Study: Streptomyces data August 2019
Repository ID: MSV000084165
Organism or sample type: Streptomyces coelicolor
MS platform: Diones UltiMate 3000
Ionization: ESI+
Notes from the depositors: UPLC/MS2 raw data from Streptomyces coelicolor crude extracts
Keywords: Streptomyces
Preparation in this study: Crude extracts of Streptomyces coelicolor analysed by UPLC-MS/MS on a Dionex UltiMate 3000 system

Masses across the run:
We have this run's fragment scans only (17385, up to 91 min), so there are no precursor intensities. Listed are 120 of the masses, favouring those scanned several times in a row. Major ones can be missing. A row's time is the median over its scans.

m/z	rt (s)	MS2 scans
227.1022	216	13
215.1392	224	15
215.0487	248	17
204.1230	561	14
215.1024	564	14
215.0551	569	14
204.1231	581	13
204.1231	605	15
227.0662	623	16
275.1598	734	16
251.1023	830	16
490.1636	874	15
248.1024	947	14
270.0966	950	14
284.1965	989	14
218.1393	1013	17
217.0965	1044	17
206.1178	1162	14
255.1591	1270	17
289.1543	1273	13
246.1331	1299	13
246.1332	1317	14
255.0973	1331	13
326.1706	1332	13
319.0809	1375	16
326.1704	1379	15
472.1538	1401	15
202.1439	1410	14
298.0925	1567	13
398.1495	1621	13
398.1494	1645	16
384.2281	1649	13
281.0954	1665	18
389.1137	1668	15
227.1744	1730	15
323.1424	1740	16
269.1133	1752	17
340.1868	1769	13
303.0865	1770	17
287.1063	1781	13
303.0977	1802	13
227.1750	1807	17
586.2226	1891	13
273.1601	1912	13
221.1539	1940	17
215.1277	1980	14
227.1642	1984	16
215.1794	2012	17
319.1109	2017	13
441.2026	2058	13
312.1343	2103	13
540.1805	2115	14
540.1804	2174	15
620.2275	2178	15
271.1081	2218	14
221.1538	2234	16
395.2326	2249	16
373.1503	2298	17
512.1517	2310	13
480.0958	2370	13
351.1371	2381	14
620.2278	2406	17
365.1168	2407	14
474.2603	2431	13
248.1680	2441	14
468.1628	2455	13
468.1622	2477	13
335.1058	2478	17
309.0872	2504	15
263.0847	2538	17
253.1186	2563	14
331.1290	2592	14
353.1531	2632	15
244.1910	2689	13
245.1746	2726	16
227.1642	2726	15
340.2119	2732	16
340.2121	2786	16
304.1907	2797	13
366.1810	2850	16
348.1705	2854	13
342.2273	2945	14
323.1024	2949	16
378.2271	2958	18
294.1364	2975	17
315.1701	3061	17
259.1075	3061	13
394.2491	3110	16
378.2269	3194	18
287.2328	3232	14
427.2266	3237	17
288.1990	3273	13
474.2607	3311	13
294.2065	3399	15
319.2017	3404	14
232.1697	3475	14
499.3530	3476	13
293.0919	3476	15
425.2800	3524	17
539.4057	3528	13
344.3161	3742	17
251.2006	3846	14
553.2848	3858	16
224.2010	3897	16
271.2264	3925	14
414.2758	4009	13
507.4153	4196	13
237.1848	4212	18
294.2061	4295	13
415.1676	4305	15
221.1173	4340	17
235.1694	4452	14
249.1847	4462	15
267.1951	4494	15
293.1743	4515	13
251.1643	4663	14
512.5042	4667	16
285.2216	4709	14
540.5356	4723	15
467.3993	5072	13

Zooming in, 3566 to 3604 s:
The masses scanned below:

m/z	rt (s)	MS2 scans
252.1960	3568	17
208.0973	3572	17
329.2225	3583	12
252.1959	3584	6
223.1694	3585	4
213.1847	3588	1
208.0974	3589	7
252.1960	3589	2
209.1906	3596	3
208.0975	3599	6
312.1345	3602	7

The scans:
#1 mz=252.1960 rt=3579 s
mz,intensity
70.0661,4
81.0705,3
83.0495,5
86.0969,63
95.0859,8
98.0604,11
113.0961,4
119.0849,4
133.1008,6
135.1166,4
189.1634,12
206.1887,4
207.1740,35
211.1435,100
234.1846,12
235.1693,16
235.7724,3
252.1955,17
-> Ion formula C15H26NO2+; adduct and structure open.
Fragment ions: m/z 83.0495 C5H7O+ (loss of C10H19NO); m/z 86.0969 C5H12N+ (loss of C10H14O2); m/z 95.0859 C7H11+ (loss of C8H15NO2); m/z 98.0604 C5H8NO+ (loss of C10H18O); m/z 133.1008 C10H13+ (loss of C5H13NO2); m/z 189.1634 C14H21+ (loss of CH5NO2); m/z 206.1887 C14H24N+ (loss of CH2O2); m/z 207.1740 C14H23O+ (loss of CH3NO); m/z 234.1846 C15H24NO+ (loss of H2O); m/z 235.1693 C15H23O2+ (loss of NH3); m/z 252.1955 precursor

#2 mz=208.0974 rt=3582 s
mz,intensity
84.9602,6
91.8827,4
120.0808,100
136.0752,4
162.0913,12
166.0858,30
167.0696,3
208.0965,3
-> Tentatively N-acetylphenylalanine, CC(=O)NC(Cc1ccccc1)C(=O)O (C11H13NO3, [M+H]+).
Fragment ions: m/z 120.0808 C8H10N+ (loss of C3H4O3); m/z 136.0752 C8H10NO+ (loss of C3H4O2); m/z 162.0913 C10H12NO+ (loss of CH2O2); m/z 166.0858 C9H12NO2+ (loss of C2H2O); m/z 208.0965 precursor
Ranked candidates for C11H13NO3 [M+H]+: N-acetylphenylalanine, CC(=O)NC(Cc1ccccc1)C(=O)O 61%; not listed 39%

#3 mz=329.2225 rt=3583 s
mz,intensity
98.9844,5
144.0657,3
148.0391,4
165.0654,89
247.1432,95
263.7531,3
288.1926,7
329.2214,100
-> Likely formula C20H28N2O2 ([M+H]+, ion C20H29N2O2+). A better scan would help confirm this.
Fragment ions: m/z 148.0391 C8H6NO2+ (loss of C12H23N); m/z 165.0654 C8H9N2O2+ (loss of C12H20); m/z 247.1432 C14H19N2O2+ (loss of C6H10); m/z 329.2214 precursor
Ranked candidates for C20H28N2O2 [M+H]+: 4-N,4-N-dicyclohexylbenzene-1,4-dicarboxamide, NC(=O)c1ccc(C(=O)N(C2CCCCC2)C2CCCCC2)cc1 33%; 1-N,4-N-dicyclohexylbenzene-1,4-dicarboxamide, O=C(NC1CCCCC1)c1ccc(C(=O)NC2CCCCC2)cc1 8%; 1-N,3-N-bis(2-methylcyclopentyl)benzene-1,3-dicarboxamide, CC1CCCC1NC(=O)c1cccc(C(=O)NC2CCCC2C)c1 3%; not listed 56%

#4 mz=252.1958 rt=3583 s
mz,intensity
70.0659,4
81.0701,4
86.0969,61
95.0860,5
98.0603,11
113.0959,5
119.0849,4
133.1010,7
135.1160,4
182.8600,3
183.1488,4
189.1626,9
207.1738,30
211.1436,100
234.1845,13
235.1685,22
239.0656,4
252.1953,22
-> Ion formula C15H26NO2+; adduct and structure open.
Fragment ions: m/z 86.0969 C5H12N+ (loss of C10H14O2); m/z 95.0860 C7H11+ (loss of C8H15NO2); m/z 98.0603 C5H8NO+ (loss of C10H18O); m/z 113.0959 C7H13O+ (loss of C8H13NO); m/z 133.1010 C10H13+ (loss of C5H13NO2); m/z 189.1626 C14H21+ (loss of CH5NO2); m/z 207.1738 C14H23O+ (loss of CH3NO); m/z 234.1845 C15H24NO+ (loss of H2O); m/z 235.1685 C15H23O2+ (loss of NH3); m/z 252.1953 precursor

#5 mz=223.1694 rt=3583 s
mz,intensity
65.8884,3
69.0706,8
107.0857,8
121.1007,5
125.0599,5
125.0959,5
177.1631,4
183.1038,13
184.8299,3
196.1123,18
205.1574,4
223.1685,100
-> Likely formula C14H22O2 ([M+H]+, ion C14H23O2+).
Fragment ions: m/z 69.0706 C5H9+ (loss of C9H14O2); m/z 107.0857 C8H11+ (loss of C6H12O2); m/z 121.1007 C9H13+ (loss of C5H10O2); m/z 125.0599 C7H9O2+ (loss of C7H14); m/z 125.0959 C8H13O+ (loss of C6H10O); m/z 177.1631 C13H21+ (loss of CH2O2); m/z 205.1574 C14H21O+ (loss of H2O); m/z 223.1685 precursor

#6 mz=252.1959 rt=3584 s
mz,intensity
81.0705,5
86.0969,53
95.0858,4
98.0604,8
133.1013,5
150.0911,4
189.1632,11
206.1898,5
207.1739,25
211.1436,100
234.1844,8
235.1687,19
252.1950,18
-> Ion formula C15H26NO2+; adduct and structure open.
Fragment ions: m/z 81.0705 C6H9+ (loss of C9H17NO2); m/z 86.0969 C5H12N+ (loss of C10H14O2); m/z 95.0858 C7H11+ (loss of C8H15NO2); m/z 98.0604 C5H8NO+ (loss of C10H18O); m/z 133.1013 C10H13+ (loss of C5H13NO2); m/z 189.1632 C14H21+ (loss of CH5NO2); m/z 206.1898 C14H24N+ (loss of CH2O2); m/z 207.1739 C14H23O+ (loss of CH3NO); m/z 234.1844 C15H24NO+ (loss of H2O); m/z 235.1687 C15H23O2+ (loss of NH3); m/z 252.1950 precursor

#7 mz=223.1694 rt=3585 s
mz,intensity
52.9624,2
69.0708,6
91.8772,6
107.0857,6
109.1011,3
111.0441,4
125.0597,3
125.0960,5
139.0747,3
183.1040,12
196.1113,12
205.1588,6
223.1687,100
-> Likely formula C14H22O2 ([M+H]+, ion C14H23O2+).
Fragment ions: m/z 69.0708 C5H9+ (loss of C9H14O2); m/z 107.0857 C8H11+ (loss of C6H12O2); m/z 109.1011 C8H13+ (loss of C6H10O2); m/z 111.0441 C6H7O2+ (loss of C8H16); m/z 125.0597 C7H9O2+ (loss of C7H14); m/z 125.0960 C8H13O+ (loss of C6H10O); m/z 139.0747 C8H11O2+ (loss of C6H12); m/z 205.1588 C14H21O+ (loss of H2O); m/z 223.1687 precursor

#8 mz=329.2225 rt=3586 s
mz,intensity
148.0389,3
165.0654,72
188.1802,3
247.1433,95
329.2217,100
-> Likely formula C20H28N2O2 ([M+H]+, ion C20H29N2O2+). A better scan would help confirm this.
Fragment ions: m/z 165.0654 C8H9N2O2+ (loss of C12H20); m/z 247.1433 C14H19N2O2+ (loss of C6H10); m/z 329.2217 precursor
Ranked candidates for C20H28N2O2 [M+H]+: 4-N,4-N-dicyclohexylbenzene-1,4-dicarboxamide, NC(=O)c1ccc(C(=O)N(C2CCCCC2)C2CCCCC2)cc1 33%; 1-N,4-N-dicyclohexylbenzene-1,4-dicarboxamide, O=C(NC1CCCCC1)c1ccc(C(=O)NC2CCCCC2)cc1 8%; 1-N,3-N-bis(2-methylcyclopentyl)benzene-1,3-dicarboxamide, CC1CCCC1NC(=O)c1cccc(C(=O)NC2CCCC2C)c1 3%; not listed 56%

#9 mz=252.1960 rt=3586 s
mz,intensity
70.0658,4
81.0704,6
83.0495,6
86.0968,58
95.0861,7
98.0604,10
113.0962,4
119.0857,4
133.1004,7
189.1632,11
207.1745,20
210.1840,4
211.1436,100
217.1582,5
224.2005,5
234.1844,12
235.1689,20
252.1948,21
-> Ion formula C15H26NO2+; adduct and structure open.
Fragment ions: m/z 81.0704 C6H9+ (loss of C9H17NO2); m/z 83.0495 C5H7O+ (loss of C10H19NO); m/z 86.0968 C5H12N+ (loss of C10H14O2); m/z 95.0861 C7H11+ (loss of C8H15NO2); m/z 98.0604 C5H8NO+ (loss of C10H18O); m/z 119.0857 C9H11+ (loss of C6H15NO2); m/z 133.1004 C10H13+ (loss of C5H13NO2); m/z 189.1632 C14H21+ (loss of CH5NO2); m/z 207.1745 C14H23O+ (loss of CH3NO); m/z 210.1840 C13H24NO+ (loss of C2H2O); m/z 217.1582 C15H21O+ (loss of H2O + NH3); m/z 224.2005 C14H26NO+ (loss of CO); m/z 234.1844 C15H24NO+ (loss of H2O); m/z 235.1689 C15H23O2+ (loss of NH3); m/z 252.1948 precursor

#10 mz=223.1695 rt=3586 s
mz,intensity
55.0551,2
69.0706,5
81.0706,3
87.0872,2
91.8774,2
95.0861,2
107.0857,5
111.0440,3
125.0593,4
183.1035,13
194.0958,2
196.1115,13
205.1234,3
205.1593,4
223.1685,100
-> Likely formula C14H22O2 ([M+H]+, ion C14H23O2+).

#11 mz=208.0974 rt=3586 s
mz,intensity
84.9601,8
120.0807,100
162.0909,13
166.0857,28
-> Tentatively N-acetylphenylalanine, CC(=O)NC(Cc1ccccc1)C(=O)O (C11H13NO3, [M+H]+). Class: Carboxylic acids and derivatives.
Fragment ions: m/z 120.0807 C8H10N+ (loss of C3H4O3); m/z 162.0909 C10H12NO+ (loss of CH2O2); m/z 166.0857 C9H12NO2+ (loss of C2H2O)
Ranked candidates for C11H13NO3 [M+H]+: N-acetylphenylalanine, CC(=O)NC(Cc1ccccc1)C(=O)O 61%; not listed 39%

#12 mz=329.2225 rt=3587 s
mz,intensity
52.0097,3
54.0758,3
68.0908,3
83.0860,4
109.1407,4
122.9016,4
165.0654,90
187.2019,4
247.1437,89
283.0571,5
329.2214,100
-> Likely formula C20H28N2O2 ([M+H]+, ion C20H29N2O2+). A better scan would help confirm this.
Fragment ions: m/z 83.0860 C6H11+; m/z 165.0654 C8H9N2O2+ (loss of C12H20); m/z 247.1437 C14H19N2O2+ (loss of C6H10); m/z 329.2214 precursor
Ranked candidates for C20H28N2O2 [M+H]+: 4-N,4-N-dicyclohexylbenzene-1,4-dicarboxamide, NC(=O)c1ccc(C(=O)N(C2CCCCC2)C2CCCCC2)cc1 33%; 1-N,4-N-dicyclohexylbenzene-1,4-dicarboxamide, O=C(NC1CCCCC1)c1ccc(C(=O)NC2CCCCC2)cc1 8%; 1-N,3-N-bis(2-methylcyclopentyl)benzene-1,3-dicarboxamide, CC1CCCC1NC(=O)c1cccc(C(=O)NC2CCCC2C)c1 3%; not listed 56%

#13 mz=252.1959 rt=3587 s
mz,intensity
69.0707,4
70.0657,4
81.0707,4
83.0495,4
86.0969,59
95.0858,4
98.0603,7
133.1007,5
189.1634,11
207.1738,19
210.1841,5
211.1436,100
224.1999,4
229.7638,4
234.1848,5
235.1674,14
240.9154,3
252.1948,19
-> Ion formula C15H26NO2+; adduct and structure open.
Fragment ions: m/z 81.0707 C6H9+ (loss of C9H17NO2); m/z 83.0495 C5H7O+ (loss of C10H19NO); m/z 86.0969 C5H12N+ (loss of C10H14O2); m/z 95.0858 C7H11+ (loss of C8H15NO2); m/z 98.0603 C5H8NO+ (loss of C10H18O); m/z 133.1007 C10H13+ (loss of C5H13NO2); m/z 189.1634 C14H21+ (loss of CH5NO2); m/z 207.1738 C14H23O+ (loss of CH3NO); m/z 210.1841 C13H24NO+ (loss of C2H2O); m/z 234.1848 C15H24NO+ (loss of H2O); m/z 235.1674 C15H23O2+ (loss of NH3); m/z 252.1948 precursor

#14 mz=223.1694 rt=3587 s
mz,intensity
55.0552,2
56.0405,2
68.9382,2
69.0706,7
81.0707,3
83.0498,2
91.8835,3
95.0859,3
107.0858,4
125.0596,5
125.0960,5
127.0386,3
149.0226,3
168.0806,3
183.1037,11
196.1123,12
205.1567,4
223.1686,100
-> Likely formula C14H22O2 ([M+H]+, ion C14H23O2+).

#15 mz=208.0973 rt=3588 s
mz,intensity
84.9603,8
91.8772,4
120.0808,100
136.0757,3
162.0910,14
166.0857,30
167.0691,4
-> Tentatively N-acetylphenylalanine, CC(=O)NC(Cc1ccccc1)C(=O)O (C11H13NO3, [M+H]+). Class: Carboxylic acids and derivatives.
Fragment ions: m/z 120.0808 C8H10N+ (loss of C3H4O3); m/z 162.0910 C10H12NO+ (loss of CH2O2); m/z 166.0857 C9H12NO2+ (loss of C2H2O)
Ranked candidates for C11H13NO3 [M+H]+: N-acetylphenylalanine, CC(=O)NC(Cc1ccccc1)C(=O)O 61%; not listed 39%

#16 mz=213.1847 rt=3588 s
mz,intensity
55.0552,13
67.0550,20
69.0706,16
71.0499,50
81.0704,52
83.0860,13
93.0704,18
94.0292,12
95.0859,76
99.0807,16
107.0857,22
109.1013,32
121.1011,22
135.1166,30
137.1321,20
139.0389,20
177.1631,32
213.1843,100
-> Ion formula C13H25O2+; adduct and structure open.
Fragment ions: m/z 55.0552 C4H7+ (loss of C9H18O2); m/z 67.0550 C5H7+ (loss of C8H18O2); m/z 69.0706 C5H9+ (loss of C8H16O2); m/z 71.0499 C4H7O+ (loss of C9H18O); m/z 81.0704 C6H9+ (loss of C7H16O2); m/z 83.0860 C6H11+ (loss of C7H14O2); m/z 93.0704 C7H9+; m/z 95.0859 C7H11+ (loss of C6H14O2); m/z 99.0807 C6H11O+ (loss of C7H14O); m/z 107.0857 C8H11+; m/z 109.1013 C8H13+ (loss of C5H12O2); m/z 135.1166 C10H15+; m/z 137.1321 C10H17+ (loss of C3H8O2); m/z 177.1631 C13H21+ (loss of 2 H2O); m/z 213.1843 precursor

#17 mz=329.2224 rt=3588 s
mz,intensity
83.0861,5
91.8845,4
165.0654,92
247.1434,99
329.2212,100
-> Likely formula C20H28N2O2 ([M+H]+, ion C20H29N2O2+). A better scan would help confirm this.
Fragment ions: m/z 83.0861 C6H11+; m/z 165.0654 C8H9N2O2+ (loss of C12H20); m/z 247.1434 C14H19N2O2+ (loss of C6H10); m/z 329.2212 precursor
Ranked candidates for C20H28N2O2 [M+H]+: 4-N,4-N-dicyclohexylbenzene-1,4-dicarboxamide, NC(=O)c1ccc(C(=O)N(C2CCCCC2)C2CCCCC2)cc1 33%; 1-N,4-N-dicyclohexylbenzene-1,4-dicarboxamide, O=C(NC1CCCCC1)c1ccc(C(=O)NC2CCCCC2)cc1 8%; 1-N,3-N-bis(2-methylcyclopentyl)benzene-1,3-dicarboxamide, CC1CCCC1NC(=O)c1cccc(C(=O)NC2CCCC2C)c1 3%; not listed 56%

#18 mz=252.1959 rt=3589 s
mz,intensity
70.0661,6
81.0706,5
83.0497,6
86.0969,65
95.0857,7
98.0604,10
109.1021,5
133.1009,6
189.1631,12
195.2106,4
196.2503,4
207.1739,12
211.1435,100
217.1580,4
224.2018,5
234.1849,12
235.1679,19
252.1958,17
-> Ion formula C15H26NO2+; adduct and structure open.
Fragment ions: m/z 70.0661 C4H8N+ (loss of C11H18O2); m/z 81.0706 C6H9+ (loss of C9H17NO2); m/z 83.0497 C5H7O+ (loss of C10H19NO); m/z 86.0969 C5H12N+ (loss of C10H14O2); m/z 95.0857 C7H11+ (loss of C8H15NO2); m/z 98.0604 C5H8NO+ (loss of C10H18O); m/z 109.1021 C8H13+ (loss of C7H13NO2); m/z 133.1009 C10H13+ (loss of C5H13NO2); m/z 189.1631 C14H21+ (loss of CH5NO2); m/z 207.1739 C14H23O+ (loss of CH3NO); m/z 217.1580 C15H21O+ (loss of H2O + NH3); m/z 224.2018 C14H26NO+ (loss of CO); m/z 234.1849 C15H24NO+ (loss of H2O); m/z 235.1679 C15H23O2+ (loss of NH3); m/z 252.1958 precursor

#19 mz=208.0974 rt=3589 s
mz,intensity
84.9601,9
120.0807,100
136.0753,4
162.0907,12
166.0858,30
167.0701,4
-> Tentatively N-acetylphenylalanine, CC(=O)NC(Cc1ccccc1)C(=O)O (C11H13NO3, [M+H]+). Class: Carboxylic acids and derivatives.
Fragment ions: m/z 120.0807 C8H10N+ (loss of C3H4O3); m/z 162.0907 C10H12NO+ (loss of CH2O2); m/z 166.0858 C9H12NO2+ (loss of C2H2O); m/z 167.0701 C9H11O3+ (loss of C2H3N)
Ranked candidates for C11H13NO3 [M+H]+: N-acetylphenylalanine, CC(=O)NC(Cc1ccccc1)C(=O)O 61%; not listed 39%

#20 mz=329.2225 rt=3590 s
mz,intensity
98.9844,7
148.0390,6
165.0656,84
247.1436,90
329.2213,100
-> Likely formula C20H28N2O2 ([M+H]+, ion C20H29N2O2+). A better scan would help confirm this.
Fragment ions: m/z 148.0390 C8H6NO2+ (loss of C12H23N); m/z 165.0656 C8H9N2O2+ (loss of C12H20); m/z 247.1436 C14H19N2O2+ (loss of C6H10); m/z 329.2213 precursor
Ranked candidates for C20H28N2O2 [M+H]+: 4-N,4-N-dicyclohexylbenzene-1,4-dicarboxamide, NC(=O)c1ccc(C(=O)N(C2CCCCC2)C2CCCCC2)cc1 33%; 1-N,4-N-dicyclohexylbenzene-1,4-dicarboxamide, O=C(NC1CCCCC1)c1ccc(C(=O)NC2CCCCC2)cc1 8%; 1-N,3-N-bis(2-methylcyclopentyl)benzene-1,3-dicarboxamide, CC1CCCC1NC(=O)c1cccc(C(=O)NC2CCCC2C)c1 3%; not listed 56%

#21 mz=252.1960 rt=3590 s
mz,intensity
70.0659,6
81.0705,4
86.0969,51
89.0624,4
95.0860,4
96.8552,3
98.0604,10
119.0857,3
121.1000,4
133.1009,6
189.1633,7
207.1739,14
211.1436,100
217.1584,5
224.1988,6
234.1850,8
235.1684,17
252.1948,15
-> Ion formula C15H26NO2+; adduct and structure open.

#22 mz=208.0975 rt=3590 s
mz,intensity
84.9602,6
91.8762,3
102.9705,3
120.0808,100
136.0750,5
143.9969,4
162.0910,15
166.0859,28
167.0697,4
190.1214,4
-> Tentatively N-acetylphenylalanine, CC(=O)NC(Cc1ccccc1)C(=O)O (C11H13NO3, [M+H]+). Class: Carboxylic acids and derivatives.
Fragment ions: m/z 120.0808 C8H10N+ (loss of C3H4O3); m/z 136.0750 C8H10NO+ (loss of C3H4O2); m/z 162.0910 C10H12NO+ (loss of CH2O2); m/z 166.0859 C9H12NO2+ (loss of C2H2O); m/z 167.0697 C9H11O3+ (loss of C2H3N)
Ranked candidates for C11H13NO3 [M+H]+: N-acetylphenylalanine, CC(=O)NC(Cc1ccccc1)C(=O)O 61%; not listed 39%

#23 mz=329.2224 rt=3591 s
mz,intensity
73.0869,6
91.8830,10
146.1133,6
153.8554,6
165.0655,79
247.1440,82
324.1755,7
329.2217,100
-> Likely formula C20H28N2O2 ([M+H]+, ion C20H29N2O2+). A better scan would help confirm this.
Fragment ions: m/z 165.0655 C8H9N2O2+ (loss of C12H20); m/z 247.1440 C14H19N2O2+ (loss of C6H10); m/z 329.2217 precursor
Ranked candidates for C20H28N2O2 [M+H]+: 4-N,4-N-dicyclohexylbenzene-1,4-dicarboxamide, NC(=O)c1ccc(C(=O)N(C2CCCCC2)C2CCCCC2)cc1 33%; 1-N,4-N-dicyclohexylbenzene-1,4-dicarboxamide, O=C(NC1CCCCC1)c1ccc(C(=O)NC2CCCCC2)cc1 8%; 1-N,3-N-bis(2-methylcyclopentyl)benzene-1,3-dicarboxamide, CC1CCCC1NC(=O)c1cccc(C(=O)NC2CCCC2C)c1 3%; not listed 56%

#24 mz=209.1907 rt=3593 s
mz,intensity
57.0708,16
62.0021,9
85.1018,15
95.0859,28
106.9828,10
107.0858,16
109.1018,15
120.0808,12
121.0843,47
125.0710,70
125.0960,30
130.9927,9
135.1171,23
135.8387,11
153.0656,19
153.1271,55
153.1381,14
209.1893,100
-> Losses from the precursor: C4H8 to 153.1271. Small ions: 135.1171 C10H15+, 109.1018 C8H13+, 107.0858 C8H11+, 95.0859 C7H11+, 85.1018 C6H13+, 57.0708 C4H9+. Formula: undetermined. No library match.

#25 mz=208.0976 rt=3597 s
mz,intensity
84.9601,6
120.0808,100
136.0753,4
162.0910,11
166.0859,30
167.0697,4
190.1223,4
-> Tentatively N-acetylphenylalanine, CC(=O)NC(Cc1ccccc1)C(=O)O (C11H13NO3, [M+H]+). Class: Carboxylic acids and derivatives.
Fragment ions: m/z 120.0808 C8H10N+ (loss of C3H4O3); m/z 162.0910 C10H12NO+ (loss of CH2O2); m/z 166.0859 C9H12NO2+ (loss of C2H2O)
Ranked candidates for C11H13NO3 [M+H]+: N-acetylphenylalanine, CC(=O)NC(Cc1ccccc1)C(=O)O 61%; not listed 39%

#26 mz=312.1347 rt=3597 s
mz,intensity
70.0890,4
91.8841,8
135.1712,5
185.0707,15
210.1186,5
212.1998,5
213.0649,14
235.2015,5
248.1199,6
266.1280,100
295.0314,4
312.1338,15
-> Likely formula C17H17N3O3 ([M+H]+, ion C17H18N3O3+).
Fragment ions: m/z 185.0707 C11H9N2O+ (loss of C6H9NO2); m/z 213.0649 C12H9N2O2+ (loss of C5H9NO); m/z 248.1199 C16H14N3+ (loss of CH2O2 + H2O); m/z 266.1280 C16H16N3O+ (loss of CH2O2); m/z 312.1338 precursor
Ranked candidates for C17H17N3O3 [M+H]+: CC(C)C(NC(=O)c1cc2c(cn1)[nH]c1ccccc12)C(=O)O 31%; CC(C)C(NC(=O)c1nccc2c1[nH]c1ccccc12)C(=O)O (in silico) 9%; not listed 60%

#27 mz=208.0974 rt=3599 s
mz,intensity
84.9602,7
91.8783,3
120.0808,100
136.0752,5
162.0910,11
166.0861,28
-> Tentatively N-acetylphenylalanine, CC(=O)NC(Cc1ccccc1)C(=O)O (C11H13NO3, [M+H]+). Class: Carboxylic acids and derivatives.
Fragment ions: m/z 120.0808 C8H10N+ (loss of C3H4O3); m/z 136.0752 C8H10NO+ (loss of C3H4O2); m/z 162.0910 C10H12NO+ (loss of CH2O2); m/z 166.0861 C9H12NO2+ (loss of C2H2O)
Ranked candidates for C11H13NO3 [M+H]+: N-acetylphenylalanine, CC(=O)NC(Cc1ccccc1)C(=O)O 61%; not listed 39%

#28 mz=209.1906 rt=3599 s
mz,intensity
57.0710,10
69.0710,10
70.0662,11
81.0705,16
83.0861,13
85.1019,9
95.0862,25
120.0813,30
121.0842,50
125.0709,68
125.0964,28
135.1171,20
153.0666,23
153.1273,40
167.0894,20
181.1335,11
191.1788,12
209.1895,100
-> Losses from the precursor: H2O to 191.1788, C4H8 to 153.1273. Small ions: 135.1171 C10H15+, 95.0862 C7H11+, 85.1019 C6H13+, 83.0861 C6H11+, 81.0705 C6H9+, 69.0710 C5H9+, 57.0710 C4H9+. Formula: undetermined. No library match.

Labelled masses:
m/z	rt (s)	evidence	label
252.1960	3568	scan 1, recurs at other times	C15H26NO2+ (perhaps background, or a peak's tail)
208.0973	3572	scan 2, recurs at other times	tentatively N-acetylphenylalanine, C11H13NO3 [M+H]+ (perhaps background, or a peak's tail)
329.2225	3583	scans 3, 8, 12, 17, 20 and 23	probably C20H28N2O2 [M+H]+
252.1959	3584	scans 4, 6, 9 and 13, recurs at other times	C15H26NO2+ (perhaps background, or a peak's tail)
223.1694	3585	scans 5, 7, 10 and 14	probably C14H22O2 [M+H]+
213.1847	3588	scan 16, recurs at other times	C13H25O2+ (perhaps background, or a peak's tail)
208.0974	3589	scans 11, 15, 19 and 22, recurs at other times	tentatively N-acetylphenylalanine, C11H13NO3 [M+H]+ (perhaps background, or a peak's tail)
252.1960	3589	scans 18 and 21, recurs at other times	C15H26NO2+ (perhaps background, or a peak's tail)
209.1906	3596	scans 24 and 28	unlabelled
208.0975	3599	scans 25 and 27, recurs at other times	tentatively N-acetylphenylalanine, C11H13NO3 [M+H]+ (perhaps background, or a peak's tail)
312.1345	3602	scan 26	probably C17H17N3O3 [M+H]+